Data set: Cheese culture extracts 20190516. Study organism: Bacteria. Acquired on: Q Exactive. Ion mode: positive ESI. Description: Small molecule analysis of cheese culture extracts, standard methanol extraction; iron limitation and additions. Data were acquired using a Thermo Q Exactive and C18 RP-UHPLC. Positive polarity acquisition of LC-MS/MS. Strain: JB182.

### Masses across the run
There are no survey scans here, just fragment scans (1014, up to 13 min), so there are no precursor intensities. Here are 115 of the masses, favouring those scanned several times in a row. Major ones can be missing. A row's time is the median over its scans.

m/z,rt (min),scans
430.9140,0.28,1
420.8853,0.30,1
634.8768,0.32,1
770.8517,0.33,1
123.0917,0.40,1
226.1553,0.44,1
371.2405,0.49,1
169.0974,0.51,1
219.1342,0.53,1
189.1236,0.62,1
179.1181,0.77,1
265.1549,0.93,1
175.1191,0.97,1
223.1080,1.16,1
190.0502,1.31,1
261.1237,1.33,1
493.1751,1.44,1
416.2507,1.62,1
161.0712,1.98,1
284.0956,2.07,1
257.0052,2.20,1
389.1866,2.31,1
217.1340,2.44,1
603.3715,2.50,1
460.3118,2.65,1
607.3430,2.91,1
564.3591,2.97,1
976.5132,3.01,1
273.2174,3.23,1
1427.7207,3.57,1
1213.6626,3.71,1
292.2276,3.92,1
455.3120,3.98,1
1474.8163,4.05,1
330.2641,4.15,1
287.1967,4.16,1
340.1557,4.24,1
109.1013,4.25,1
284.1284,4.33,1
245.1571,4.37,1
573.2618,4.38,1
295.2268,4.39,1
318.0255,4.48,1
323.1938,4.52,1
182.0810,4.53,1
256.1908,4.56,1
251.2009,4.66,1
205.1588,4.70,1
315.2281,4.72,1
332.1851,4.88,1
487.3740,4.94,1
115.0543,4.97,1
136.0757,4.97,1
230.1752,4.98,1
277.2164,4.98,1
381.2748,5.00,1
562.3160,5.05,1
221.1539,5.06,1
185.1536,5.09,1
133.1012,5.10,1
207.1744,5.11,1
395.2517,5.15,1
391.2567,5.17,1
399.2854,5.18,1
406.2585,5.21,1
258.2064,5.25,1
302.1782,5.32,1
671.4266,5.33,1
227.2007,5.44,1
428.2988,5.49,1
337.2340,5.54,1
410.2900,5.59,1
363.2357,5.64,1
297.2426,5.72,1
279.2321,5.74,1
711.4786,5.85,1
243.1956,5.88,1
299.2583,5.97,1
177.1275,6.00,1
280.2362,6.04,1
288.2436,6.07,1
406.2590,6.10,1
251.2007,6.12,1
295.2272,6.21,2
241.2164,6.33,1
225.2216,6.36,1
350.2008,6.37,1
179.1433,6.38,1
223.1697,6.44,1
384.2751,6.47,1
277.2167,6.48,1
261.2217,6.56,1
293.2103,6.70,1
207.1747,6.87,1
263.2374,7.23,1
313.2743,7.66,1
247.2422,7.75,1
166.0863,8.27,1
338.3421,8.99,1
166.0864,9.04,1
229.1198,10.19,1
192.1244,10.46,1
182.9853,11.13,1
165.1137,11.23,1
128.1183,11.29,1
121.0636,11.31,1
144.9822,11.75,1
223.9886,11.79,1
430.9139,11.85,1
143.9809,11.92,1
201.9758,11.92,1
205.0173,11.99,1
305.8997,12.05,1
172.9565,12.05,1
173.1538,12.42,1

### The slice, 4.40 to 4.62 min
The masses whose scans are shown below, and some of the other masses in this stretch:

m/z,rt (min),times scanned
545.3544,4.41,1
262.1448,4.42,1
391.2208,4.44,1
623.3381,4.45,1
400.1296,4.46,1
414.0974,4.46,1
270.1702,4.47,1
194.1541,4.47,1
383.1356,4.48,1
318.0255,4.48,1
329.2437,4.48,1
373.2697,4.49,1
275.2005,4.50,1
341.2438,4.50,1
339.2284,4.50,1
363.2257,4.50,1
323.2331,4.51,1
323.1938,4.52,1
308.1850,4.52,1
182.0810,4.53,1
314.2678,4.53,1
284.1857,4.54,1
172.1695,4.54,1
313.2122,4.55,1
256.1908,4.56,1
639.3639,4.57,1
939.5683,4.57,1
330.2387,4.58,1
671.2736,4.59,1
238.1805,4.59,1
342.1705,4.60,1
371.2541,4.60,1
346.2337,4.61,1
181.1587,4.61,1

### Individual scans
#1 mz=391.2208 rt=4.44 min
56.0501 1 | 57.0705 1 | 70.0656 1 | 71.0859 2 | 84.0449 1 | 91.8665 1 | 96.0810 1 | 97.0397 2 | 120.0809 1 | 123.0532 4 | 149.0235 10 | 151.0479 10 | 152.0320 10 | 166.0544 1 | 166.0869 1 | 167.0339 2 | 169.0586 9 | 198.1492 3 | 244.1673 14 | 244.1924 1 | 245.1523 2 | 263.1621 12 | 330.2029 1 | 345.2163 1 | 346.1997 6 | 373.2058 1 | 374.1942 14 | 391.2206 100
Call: Likely formula C19H32N2O5 ([M+Na]+, ion C19H32N2NaO5+).
Annotated peaks: 56.0501 C3H6N+ | 57.0705 C4H9+ | 70.0656 C4H8N+ | 71.0859 C5H11+ | 84.0449 C4H6NO+ | 96.0810 C6H10N+ | 97.0397 C4H5N2O+ | 120.0809 C8H10N+ | 123.0532 C4H8N2NaO+ | 149.0235 C8H5O3+ | 151.0479 C5H8N2NaO2+ | 152.0320 C5H7NNaO3+ | 166.0869 C9H12NO2+ | 167.0339 C8H7O4+ | 169.0586 C5H10N2NaO3+ | 198.1492 C11H20NO2+ loss of C8H12NNaO3 | 244.1673 C14H23NNaO+ loss of C5H9NO4 | 245.1523 C14H22NaO2+ loss of C5H10N2O3 | 263.1621 C14H24NaO3+ loss of C5H8N2O2 | 345.2163 C18H30N2NaO3+ loss of CH2O2 | 346.1997 C18H29NNaO4+ loss of CH3NO | 374.1942 C19H29NNaO5+ loss of NH3 | 391.2206 C19H32N2NaO5+ (precursor)

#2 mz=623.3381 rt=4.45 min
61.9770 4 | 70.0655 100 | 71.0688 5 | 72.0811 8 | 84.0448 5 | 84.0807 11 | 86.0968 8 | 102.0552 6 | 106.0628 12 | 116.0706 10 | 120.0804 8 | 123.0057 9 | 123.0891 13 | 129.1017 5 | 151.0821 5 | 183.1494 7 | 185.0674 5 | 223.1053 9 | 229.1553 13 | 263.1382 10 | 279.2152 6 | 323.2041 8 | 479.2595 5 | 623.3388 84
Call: Likely deferrioxamine E, O=C1CCC(O)=NCCCCCN(O)C(=O)CCC(O)=NCCCCCN(O)C(=O)CCC(O)=NCCCCCN1O (C27H48N6O9, [M+Na]+). Another ion of the same compound would help confirm this.
Annotated peaks: 70.0655 C4H8N+ | 72.0811 C4H10N+ | 84.0448 C4H6NO+ | 84.0807 C5H10N+ | 86.0968 C5H12N+ | 102.0552 C4H8NO2+ | 106.0628 C5H9NNa+ | 116.0706 C5H10NO2+ | 120.0804 C8H10N+ | 123.0057 C4H4NaO3+ | 123.0891 C5H12N2Na+ | 129.1017 C6H13N2O+ | 183.1494 C10H19N2O+ | 185.0674 C6H9N4O3+ | 223.1053 C9H16N2NaO3+ | 229.1553 C11H21N2O3+ | 323.2041 C11H27N6O5+ | 479.2595 C20H36N6NaO6+ loss of C7H12O3 | 623.3388 C27H48N6NaO9+ (precursor)

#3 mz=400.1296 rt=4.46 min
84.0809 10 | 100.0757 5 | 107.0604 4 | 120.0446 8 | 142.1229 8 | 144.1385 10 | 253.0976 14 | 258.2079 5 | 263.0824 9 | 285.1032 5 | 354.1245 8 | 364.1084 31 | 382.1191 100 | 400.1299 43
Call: Likely formula C23H17N3O4 ([M+H]+, ion C23H18N3O4+).
Annotated peaks: 107.0604 C6H7N2+ | 120.0446 C7H6NO+ | 253.0976 C15H13N2O2+ loss of C8H5NO2 | 263.0824 C16H11N2O2+ loss of C7H7NO2 | 285.1032 C19H13N2O+ loss of C4H5NO3 | 354.1245 C22H16N3O2+ loss of CH2O2 | 364.1084 C23H14N3O2+ loss of 2 H2O | 382.1191 C23H16N3O3+ loss of H2O | 400.1299 C23H18N3O4+ (precursor)

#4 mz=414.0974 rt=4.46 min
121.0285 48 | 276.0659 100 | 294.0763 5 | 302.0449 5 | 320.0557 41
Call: Composition C24H16NO6+; not identified further. A better scan would help confirm this.
Annotated peaks: 121.0285 C7H5O2+ | 276.0659 C17H10NO3+ loss of C7H6O3 | 294.0763 C17H12NO4+ loss of C7H4O2 | 320.0557 C18H10NO5+ loss of C6H6O

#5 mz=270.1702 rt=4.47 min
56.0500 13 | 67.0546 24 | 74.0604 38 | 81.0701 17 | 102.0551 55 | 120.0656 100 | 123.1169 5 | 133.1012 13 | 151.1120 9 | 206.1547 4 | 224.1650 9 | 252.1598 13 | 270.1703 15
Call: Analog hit: 3-hydroxylauroyl threonine | CCCCCCCCCC(O)CC(=O)NC(C(=O)O)C(C)O | [M+H-H2O]+ | delta -30.0470 | -C2H6. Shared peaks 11, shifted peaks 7. That gives C14H24NO4+. The scaffold is a hypothesis.
Annotated peaks: 56.0500 C3H6N+ | 67.0546 C5H7+ | 74.0604 C3H8NO+ loss of C11H16O3 | 81.0701 C6H9+ loss of C8H15NO4 | 102.0551 C4H8NO2+ loss of C10H16O2 | 120.0656 C4H10NO3+ loss of C10H14O | 133.1012 C10H13+ loss of C4H11NO4 | 151.1120 C10H15O+ loss of C4H9NO3 | 206.1547 C13H20NO+ loss of CH2O2 + H2O | 224.1650 C13H22NO2+ loss of CH2O2 | 252.1598 C14H22NO3+ loss of H2O | 270.1703 C14H24NO4+ (precursor)

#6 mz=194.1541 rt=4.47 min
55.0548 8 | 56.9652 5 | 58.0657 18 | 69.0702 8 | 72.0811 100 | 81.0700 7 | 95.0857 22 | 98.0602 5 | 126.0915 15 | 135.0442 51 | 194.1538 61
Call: Composition C12H20NO+; not identified further.
Annotated peaks: 55.0548 C4H7+ loss of C8H13NO | 58.0657 C3H8N+ loss of C9H12O | 69.0702 C5H9+ loss of C7H11NO | 72.0811 C4H10N+ loss of C8H10O | 81.0700 C6H9+ loss of C6H11NO | 95.0857 C7H11+ loss of C5H9NO | 98.0602 C5H8NO+ loss of C7H12 | 126.0915 C7H12NO+ loss of C5H8 | 194.1538 C12H20NO+ (precursor)

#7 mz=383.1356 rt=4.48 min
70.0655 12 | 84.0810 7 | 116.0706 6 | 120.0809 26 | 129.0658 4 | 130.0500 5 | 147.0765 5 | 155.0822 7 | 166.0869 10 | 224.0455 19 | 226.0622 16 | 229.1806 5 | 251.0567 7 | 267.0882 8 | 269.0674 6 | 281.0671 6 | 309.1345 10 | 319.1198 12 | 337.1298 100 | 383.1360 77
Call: Neutral losses: CH2O2 to 337.1298, CH2O2 + H2O to 319.1198. Candidate ion formulas, none certain: C19H19N4O5+, score 0.75. If right, neutral C19H18N4O5, [M+H]+. Assuming C19H19N4O5+: peaks explained: 337.1298 C18H17N4O3+, 319.1198 C18H15N4O2+, 309.1345 C17H17N4O2+, 281.0671 C14H9N4O3+, 269.0674 C13H9N4O3+, 267.0882 C14H11N4O2+, 251.0567 C13H7N4O2+, 226.0622 C12H8N3O2+, 166.0869 C9H12NO2+, 155.0822 C7H11N2O2+, 147.0765 C5H11N2O3+, 130.0500 C5H8NO3+, 129.0658 C5H9N2O2+, 120.0809 C8H10N+, 116.0706 C5H10NO2+, 84.0810 C5H10N+, 70.0655 C4H8N+. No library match.

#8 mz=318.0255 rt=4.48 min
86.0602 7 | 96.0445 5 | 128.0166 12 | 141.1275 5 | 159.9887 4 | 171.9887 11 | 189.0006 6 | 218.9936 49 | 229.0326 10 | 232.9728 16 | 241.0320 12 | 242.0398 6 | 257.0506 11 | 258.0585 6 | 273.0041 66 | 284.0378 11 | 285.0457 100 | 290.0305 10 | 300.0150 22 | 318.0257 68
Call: Best ion formula, uncertain: C15H12NO3S2+.
Annotated peaks: 96.0445 C5H6NO+ | 128.0166 C5H6NOS+ loss of C10H6O2S | 159.9887 C5H6NOS2+ loss of C10H6O2 | 171.9887 C6H6NOS2+ loss of C9H6O2 | 218.9936 C11H7OS2+ loss of C4H5NO2 | 229.0326 C13H9O2S+ loss of C2H3NOS | 241.0320 C14H9O2S+ loss of CH3NOS | 257.0506 C14H11NO2S+• | 258.0585 C14H12NO2S+ loss of COS | 273.0041 C14H9O2S2+ loss of CH3NO | 284.0378 C15H10NO3S+ loss of H2S | 285.0457 C15H11NO3S+• | 290.0305 C14H12NO2S2+ loss of CO | 300.0150 C15H10NO2S2+ loss of H2O | 318.0257 C15H12NO3S2+ (precursor)

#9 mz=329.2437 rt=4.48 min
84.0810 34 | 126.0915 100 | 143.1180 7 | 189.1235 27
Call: Likely formula C17H32N2O4 ([M+H]+, ion C17H33N2O4+). Likely class: Carboxylic acids and derivatives.
Annotated peaks: 84.0810 C5H10N+ | 126.0915 C7H12NO+ | 143.1180 C7H15N2O+ loss of C10H18O3 | 189.1235 C8H17N2O3+ loss of C9H16O

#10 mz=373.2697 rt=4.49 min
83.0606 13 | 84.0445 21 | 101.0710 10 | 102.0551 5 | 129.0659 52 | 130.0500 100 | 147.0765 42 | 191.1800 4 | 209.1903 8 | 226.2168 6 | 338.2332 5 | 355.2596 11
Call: Likely formula C19H36N2O5 ([M+H]+, ion C19H37N2O5+). Likely class: Carboxylic acids and derivatives.
Annotated peaks: 83.0606 C4H7N2+ | 84.0445 C4H6NO+ | 101.0710 C4H9N2O+ | 102.0551 C4H8NO2+ | 129.0659 C5H9N2O2+ | 130.0500 C5H8NO3+ | 147.0765 C5H11N2O3+ | 191.1800 C14H23+ loss of C5H14N2O5 | 209.1903 C14H25O+ loss of C5H12N2O4 | 226.2168 C14H28NO+ loss of C5H9NO4 | 338.2332 C19H32NO4+ loss of H2O + NH3 | 355.2596 C19H35N2O4+ loss of H2O
Chance of each structure for C19H36N2O5 [M+H]+: 3-hydroxytetradecanoyl glutamine, CCCCCCCCCCCC(O)CC(=O)NC(CCC(N)=O)C(=O)O (in silico): 12% | none of these: 88%

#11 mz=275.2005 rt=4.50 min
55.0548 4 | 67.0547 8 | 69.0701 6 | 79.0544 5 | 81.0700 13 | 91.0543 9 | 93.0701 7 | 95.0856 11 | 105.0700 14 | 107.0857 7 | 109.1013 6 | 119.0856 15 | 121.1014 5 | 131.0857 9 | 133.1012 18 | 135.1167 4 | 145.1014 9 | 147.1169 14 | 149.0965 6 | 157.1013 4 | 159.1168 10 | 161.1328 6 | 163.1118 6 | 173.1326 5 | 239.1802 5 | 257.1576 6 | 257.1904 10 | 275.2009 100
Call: Composition C18H27O2+; not identified further. Likely class: Fatty Acyls.
Annotated peaks: 55.0548 C4H7+ | 67.0547 C5H7+ | 69.0701 C5H9+ | 79.0544 C6H7+ loss of C12H20O2 | 81.0700 C6H9+ loss of C12H18O2 | 91.0543 C7H7+ loss of C11H20O2 | 93.0701 C7H9+ loss of C11H18O2 | 95.0856 C7H11+ loss of C11H16O2 | 105.0700 C8H9+ loss of C10H18O2 | 107.0857 C8H11+ loss of C10H16O2 | 109.1013 C8H13+ loss of C10H14O2 | 119.0856 C9H11+ loss of C9H16O2 | 121.1014 C9H13+ loss of C9H14O2 | 131.0857 C10H11+ loss of C8H16O2 | 133.1012 C10H13+ loss of C8H14O2 | 135.1167 C10H15+ loss of C8H12O2 | 145.1014 C11H13+ loss of C7H14O2 | 147.1169 C11H15+ loss of C7H12O2 | 149.0965 C10H13O+ loss of C8H14O | 157.1013 C12H13+ loss of C6H14O2 | 159.1168 C12H15+ loss of C6H12O2 | 161.1328 C12H17+ loss of C6H10O2 | 163.1118 C11H15O+ loss of C7H12O | 173.1326 C13H17+ loss of C5H10O2 | 239.1802 C18H23+ loss of 2 H2O | 257.1904 C18H25O+ loss of H2O | 275.2009 C18H27O2+ (precursor)

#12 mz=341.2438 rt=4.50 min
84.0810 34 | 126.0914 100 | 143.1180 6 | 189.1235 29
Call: Likely formula C18H32N2O4 ([M+H]+, ion C18H33N2O4+). Likely class: Carboxylic acids and derivatives.
Annotated peaks: 84.0810 C5H10N+ | 126.0914 C7H12NO+ | 143.1180 C7H15N2O+ loss of C11H18O3 | 189.1235 C8H17N2O3+ loss of C10H16O

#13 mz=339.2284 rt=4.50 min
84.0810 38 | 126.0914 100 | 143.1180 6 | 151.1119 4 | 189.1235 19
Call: Likely formula C18H30N2O4 ([M+H]+, ion C18H31N2O4+). Likely class: Carboxylic acids and derivatives.
Annotated peaks: 84.0810 C5H10N+ | 126.0914 C7H12NO+ | 143.1180 C7H15N2O+ loss of C11H16O3 | 151.1119 C10H15O+ loss of C8H16N2O3 | 189.1235 C8H17N2O3+ loss of C10H14O

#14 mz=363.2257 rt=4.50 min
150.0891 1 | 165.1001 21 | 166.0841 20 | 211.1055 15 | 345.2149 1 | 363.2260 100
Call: Elutes with scan 12, and the two masses fit one molecule, C18H32N2O4, as [M+H]+ there and [M+Na]+ here. That would make the ion C18H32N2NaO4+.
Annotated peaks: 150.0891 C7H13NNaO+ | 165.1001 C7H14N2NaO+ loss of C11H18O3 | 166.0841 C7H13NNaO2+ loss of C11H19NO2 | 211.1055 C8H16N2NaO3+ loss of C10H16O | 345.2149 C18H30N2NaO3+ loss of H2O | 363.2260 C18H32N2NaO4+ (precursor)

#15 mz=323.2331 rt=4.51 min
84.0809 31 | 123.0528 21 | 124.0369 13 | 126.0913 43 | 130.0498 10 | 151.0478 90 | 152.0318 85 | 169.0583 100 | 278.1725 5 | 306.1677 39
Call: Composition C18H31N2O3+; not identified further. Another ion of the same compound would help confirm this.

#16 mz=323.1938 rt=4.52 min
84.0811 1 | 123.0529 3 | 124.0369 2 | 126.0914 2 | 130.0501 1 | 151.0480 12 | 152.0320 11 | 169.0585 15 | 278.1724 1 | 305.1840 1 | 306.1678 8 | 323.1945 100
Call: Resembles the [M+Na]+ spectrum of a known compound (CCCC(=O)NC(CCC(N)=O)C(=O)O, m/z 239.1002); the precursor differs by +C6H12. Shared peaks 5, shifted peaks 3. Ion C15H28N2NaO4+, neutral C15H28N2O4.
Annotated peaks: 123.0529 C4H8N2NaO+ | 124.0369 C4H7NNaO2+ loss of C11H21NO2 | 151.0480 C5H8N2NaO2+ loss of C10H20O2 | 152.0320 C5H7NNaO3+ loss of C10H21NO | 169.0585 C5H10N2NaO3+ loss of C10H18O | 278.1724 C14H25NNaO3+ loss of CH3NO | 305.1840 C15H26N2NaO3+ loss of H2O | 306.1678 C15H25NNaO4+ loss of NH3 | 323.1945 C15H28N2NaO4+ (precursor)

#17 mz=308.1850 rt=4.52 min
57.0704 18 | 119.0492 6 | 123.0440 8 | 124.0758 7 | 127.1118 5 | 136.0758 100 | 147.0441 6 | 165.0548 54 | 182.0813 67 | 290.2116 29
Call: [M+H]+ of Tyr-C8:0 (C17H25NO4); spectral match. CCCCCCCC(=O)NC(Cc1ccc(O)cc1)C(=O)O. Belongs to Carboxylic acids and derivatives.
Annotated peaks: 57.0704 C4H9+ | 119.0492 C8H7O+ loss of C9H19NO3 | 123.0440 C7H7O2+ loss of C10H19NO2 | 127.1118 C8H15O+ loss of C9H11NO3 | 136.0758 C8H10NO+ tyrosine immonium | 147.0441 C9H7O2+ loss of C8H19NO2 | 165.0548 C9H9O3+ loss of C8H17NO | 182.0813 C9H12NO3+ loss of C8H14O

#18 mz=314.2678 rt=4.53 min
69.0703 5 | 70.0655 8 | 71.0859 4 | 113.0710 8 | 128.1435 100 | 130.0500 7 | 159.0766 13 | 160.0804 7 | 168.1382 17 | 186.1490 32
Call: Composition C18H36NO3+; not identified further.
Annotated peaks: 69.0703 C5H9+ | 70.0655 C4H8N+ | 71.0859 C5H11+ | 128.1435 C8H18N+ loss of C10H18O3 | 130.0500 C5H8NO3+ loss of C13H28 | 168.1382 C10H18NO+ loss of C8H18O2 | 186.1490 C10H20NO2+ loss of C8H16O

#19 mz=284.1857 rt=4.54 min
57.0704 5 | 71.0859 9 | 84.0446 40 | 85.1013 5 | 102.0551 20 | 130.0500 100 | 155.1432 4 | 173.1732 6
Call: Likely Glu-C10:0, CCCCCCCCCC(=O)NC(CCC(=O)O)C(=O)O (C15H27NO5, [M+H-H2O]+). Likely class: Carboxylic acids and derivatives.
Annotated peaks: 57.0704 C4H9+ | 71.0859 C5H11+ | 84.0446 C4H6NO+ | 85.1013 C6H13+ loss of C9H13NO4 | 102.0551 C4H8NO2+ loss of C11H18O2 | 130.0500 C5H8NO3+ loss of C10H18O | 155.1432 C10H19O+ loss of C5H7NO3
Chance of each structure for C15H27NO5 [M+H-H2O]+: Glu-C10:0, CCCCCCCCCC(=O)NC(CCC(=O)O)C(=O)O: 90% | none of these: 10%

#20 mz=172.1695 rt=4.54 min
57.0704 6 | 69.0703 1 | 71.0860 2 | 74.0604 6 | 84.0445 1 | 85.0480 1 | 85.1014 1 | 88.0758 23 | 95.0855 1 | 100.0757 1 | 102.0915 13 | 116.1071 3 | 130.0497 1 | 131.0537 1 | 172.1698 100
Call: Likely formula C10H21NO ([M+H]+, ion C10H22NO+).
Annotated peaks: 57.0704 C4H9+ loss of C6H13NO | 69.0703 C5H9+ loss of C5H13NO | 71.0860 C5H11+ loss of C5H11NO | 74.0604 C3H8NO+ loss of C7H14 | 85.1014 C6H13+ loss of C4H9NO | 88.0758 C4H10NO+ loss of C6H12 | 95.0855 C7H11+ | 100.0757 C5H10NO+ loss of C5H12 | 102.0915 C5H12NO+ loss of C5H10 | 116.1071 C6H14NO+ loss of C4H8 | 172.1698 C10H22NO+ (precursor)
Chance of each structure for C10H21NO [M+H]+: Decanamide, CCCCCCCCCC(N)=O: 59% | none of these: 41%

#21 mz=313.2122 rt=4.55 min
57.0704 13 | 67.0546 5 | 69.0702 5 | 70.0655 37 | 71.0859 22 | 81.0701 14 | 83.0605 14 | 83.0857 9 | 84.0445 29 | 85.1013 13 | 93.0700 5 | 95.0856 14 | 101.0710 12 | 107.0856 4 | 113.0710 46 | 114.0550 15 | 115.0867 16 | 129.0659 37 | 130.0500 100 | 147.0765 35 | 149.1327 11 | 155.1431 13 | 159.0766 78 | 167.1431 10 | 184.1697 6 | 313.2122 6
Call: Best ion formula, uncertain: C16H29N2O4+. Another ion of the same compound would help confirm this.
Annotated peaks: 57.0704 C4H9+ | 67.0546 C5H7+ | 69.0702 C5H9+ | 70.0655 C4H8N+ | 71.0859 C5H11+ | 81.0701 C6H9+ | 83.0605 C4H7N2+ | 83.0857 C6H11+ | 84.0445 C4H6NO+ | 85.1013 C6H13+ | 93.0700 C7H9+ | 95.0856 C7H11+ | 101.0710 C4H9N2O+ | 107.0856 C8H11+ | 113.0710 C5H9N2O+ | 114.0550 C5H8NO2+ loss of C11H21NO2 | 115.0867 C5H11N2O+ loss of C11H18O3 | 129.0659 C5H9N2O2+ loss of C11H20O2 | 130.0500 C5H8NO3+ loss of C11H21NO | 147.0765 C5H11N2O3+ loss of C11H18O | 149.1327 C11H17+ loss of C5H12N2O4 | 155.1431 C10H19O+ loss of C6H10N2O3 | 159.0766 C6H11N2O3+ loss of C10H18O | 167.1431 C11H19O+ loss of C5H10N2O3 | 184.1697 C11H22NO+ loss of C5H7NO3 | 313.2122 C16H29N2O4+ (precursor)

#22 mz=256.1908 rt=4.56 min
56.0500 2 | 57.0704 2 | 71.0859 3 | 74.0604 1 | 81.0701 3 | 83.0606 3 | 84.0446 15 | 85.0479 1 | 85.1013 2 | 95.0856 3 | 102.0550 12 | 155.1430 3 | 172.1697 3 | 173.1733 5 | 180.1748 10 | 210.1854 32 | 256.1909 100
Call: Composition C14H26NO3+; not identified further. Likely class: Carboxylic acids and derivatives.
Annotated peaks: 56.0500 C3H6N+ | 57.0704 C4H9+ loss of C10H17NO3 | 71.0859 C5H11+ loss of C9H15NO3 | 74.0604 C3H8NO+ loss of C11H18O2 | 81.0701 C6H9+ loss of C8H17NO3 | 84.0446 C4H6NO+ loss of C10H20O2 | 85.1013 C6H13+ loss of C8H13NO3 | 95.0856 C7H11+ loss of C7H15NO3 | 102.0550 C4H8NO2+ loss of C10H18O | 155.1430 C10H19O+ loss of C4H7NO2 | 172.1697 C10H22NO+ loss of C4H4O2 | 180.1748 C12H22N+ loss of C2H4O3 | 210.1854 C13H24NO+ loss of CH2O2 | 256.1909 C14H26NO3+ (precursor)

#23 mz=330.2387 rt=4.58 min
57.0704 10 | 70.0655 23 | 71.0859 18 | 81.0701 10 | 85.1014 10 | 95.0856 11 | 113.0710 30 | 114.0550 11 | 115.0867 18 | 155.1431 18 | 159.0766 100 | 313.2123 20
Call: C16H31N3O4, [M+H]+, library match (level 2). SMILES CCCCCCCCCC(=O)NC(CCCNC(N)=O)C(=O)O.
Annotated peaks: 81.0701 C6H9+ | 85.1014 C6H13+ | 95.0856 C7H11+ | 113.0710 C5H9N2O+ | 114.0550 C5H8NO2+ | 115.0867 C5H11N2O+ | 155.1431 C10H19O+ loss of C6H13N3O3 | 159.0766 C6H11N2O3+ loss of C10H21NO | 313.2123 C16H29N2O4+ loss of NH3

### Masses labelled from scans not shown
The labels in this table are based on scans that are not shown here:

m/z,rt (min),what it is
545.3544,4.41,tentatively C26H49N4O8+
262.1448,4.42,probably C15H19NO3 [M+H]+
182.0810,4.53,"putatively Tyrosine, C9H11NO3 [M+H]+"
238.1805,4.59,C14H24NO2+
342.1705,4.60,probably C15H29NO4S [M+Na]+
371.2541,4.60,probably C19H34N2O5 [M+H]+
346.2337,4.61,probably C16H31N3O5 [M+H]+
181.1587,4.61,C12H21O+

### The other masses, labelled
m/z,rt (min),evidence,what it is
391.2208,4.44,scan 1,probably C19H32N2O5 [M+Na]+
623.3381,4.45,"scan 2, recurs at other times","likely deferrioxamine E, C27H48N6O9 [M+Na]+ (perhaps background, or a peak's tail)"
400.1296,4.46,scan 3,probably C23H17N3O4 [M+H]+
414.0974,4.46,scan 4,probably C24H16NO6+
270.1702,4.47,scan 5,C14H24NO4+
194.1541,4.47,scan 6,C12H20NO+
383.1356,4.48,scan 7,no label
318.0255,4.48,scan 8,tentatively C15H12NO3S2+
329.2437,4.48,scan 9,probably C17H32N2O4 [M+H]+
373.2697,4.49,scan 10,probably C19H36N2O5 [M+H]+
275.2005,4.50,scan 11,C18H27O2+
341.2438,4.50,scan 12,probably C18H32N2O4 [M+H]+
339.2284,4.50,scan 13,probably C18H30N2O4 [M+H]+
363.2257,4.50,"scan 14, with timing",probably [M+Na]+ of the molecule that gives 341.2438 (C18H32N2O4)
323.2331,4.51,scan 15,probably C18H31N2O3+
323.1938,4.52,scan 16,probably C15H28N2O4 [M+Na]+
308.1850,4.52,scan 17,"putatively Tyr-C8:0, C17H25NO4 [M+H]+"
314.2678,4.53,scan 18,C18H36NO3+
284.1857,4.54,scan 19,"likely Glu-C10:0, C15H27NO5 [M+H-H2O]+"
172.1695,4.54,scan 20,probably C10H21NO [M+H]+
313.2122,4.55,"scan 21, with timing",probably [M+H-NH3]+ of the molecule that gives 330.2387 (putatively CCCCCCCCCC(=O)NC(CCCNC(N)=O)C(=O)O)
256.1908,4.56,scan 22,C14H26NO3+
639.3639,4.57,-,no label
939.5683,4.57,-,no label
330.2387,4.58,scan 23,"putatively CCCCCCCCCC(=O)NC(CCCNC(N)=O)C(=O)O, C16H31N3O4 [M+H]+"
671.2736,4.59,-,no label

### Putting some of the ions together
- At 4.50 min, 2 masses probably come from one molecule, C18H32N2O4: 341.2438 [M+H]+ and 363.2257 [M+Na]+.
- At 4.58 min, 2 masses probably come from one molecule, putatively CCCCCCCCCC(=O)NC(CCCNC(N)=O)C(=O)O (C16H31N3O4): 330.2387 [M+H]+ and 313.2122 [M+H-NH3]+.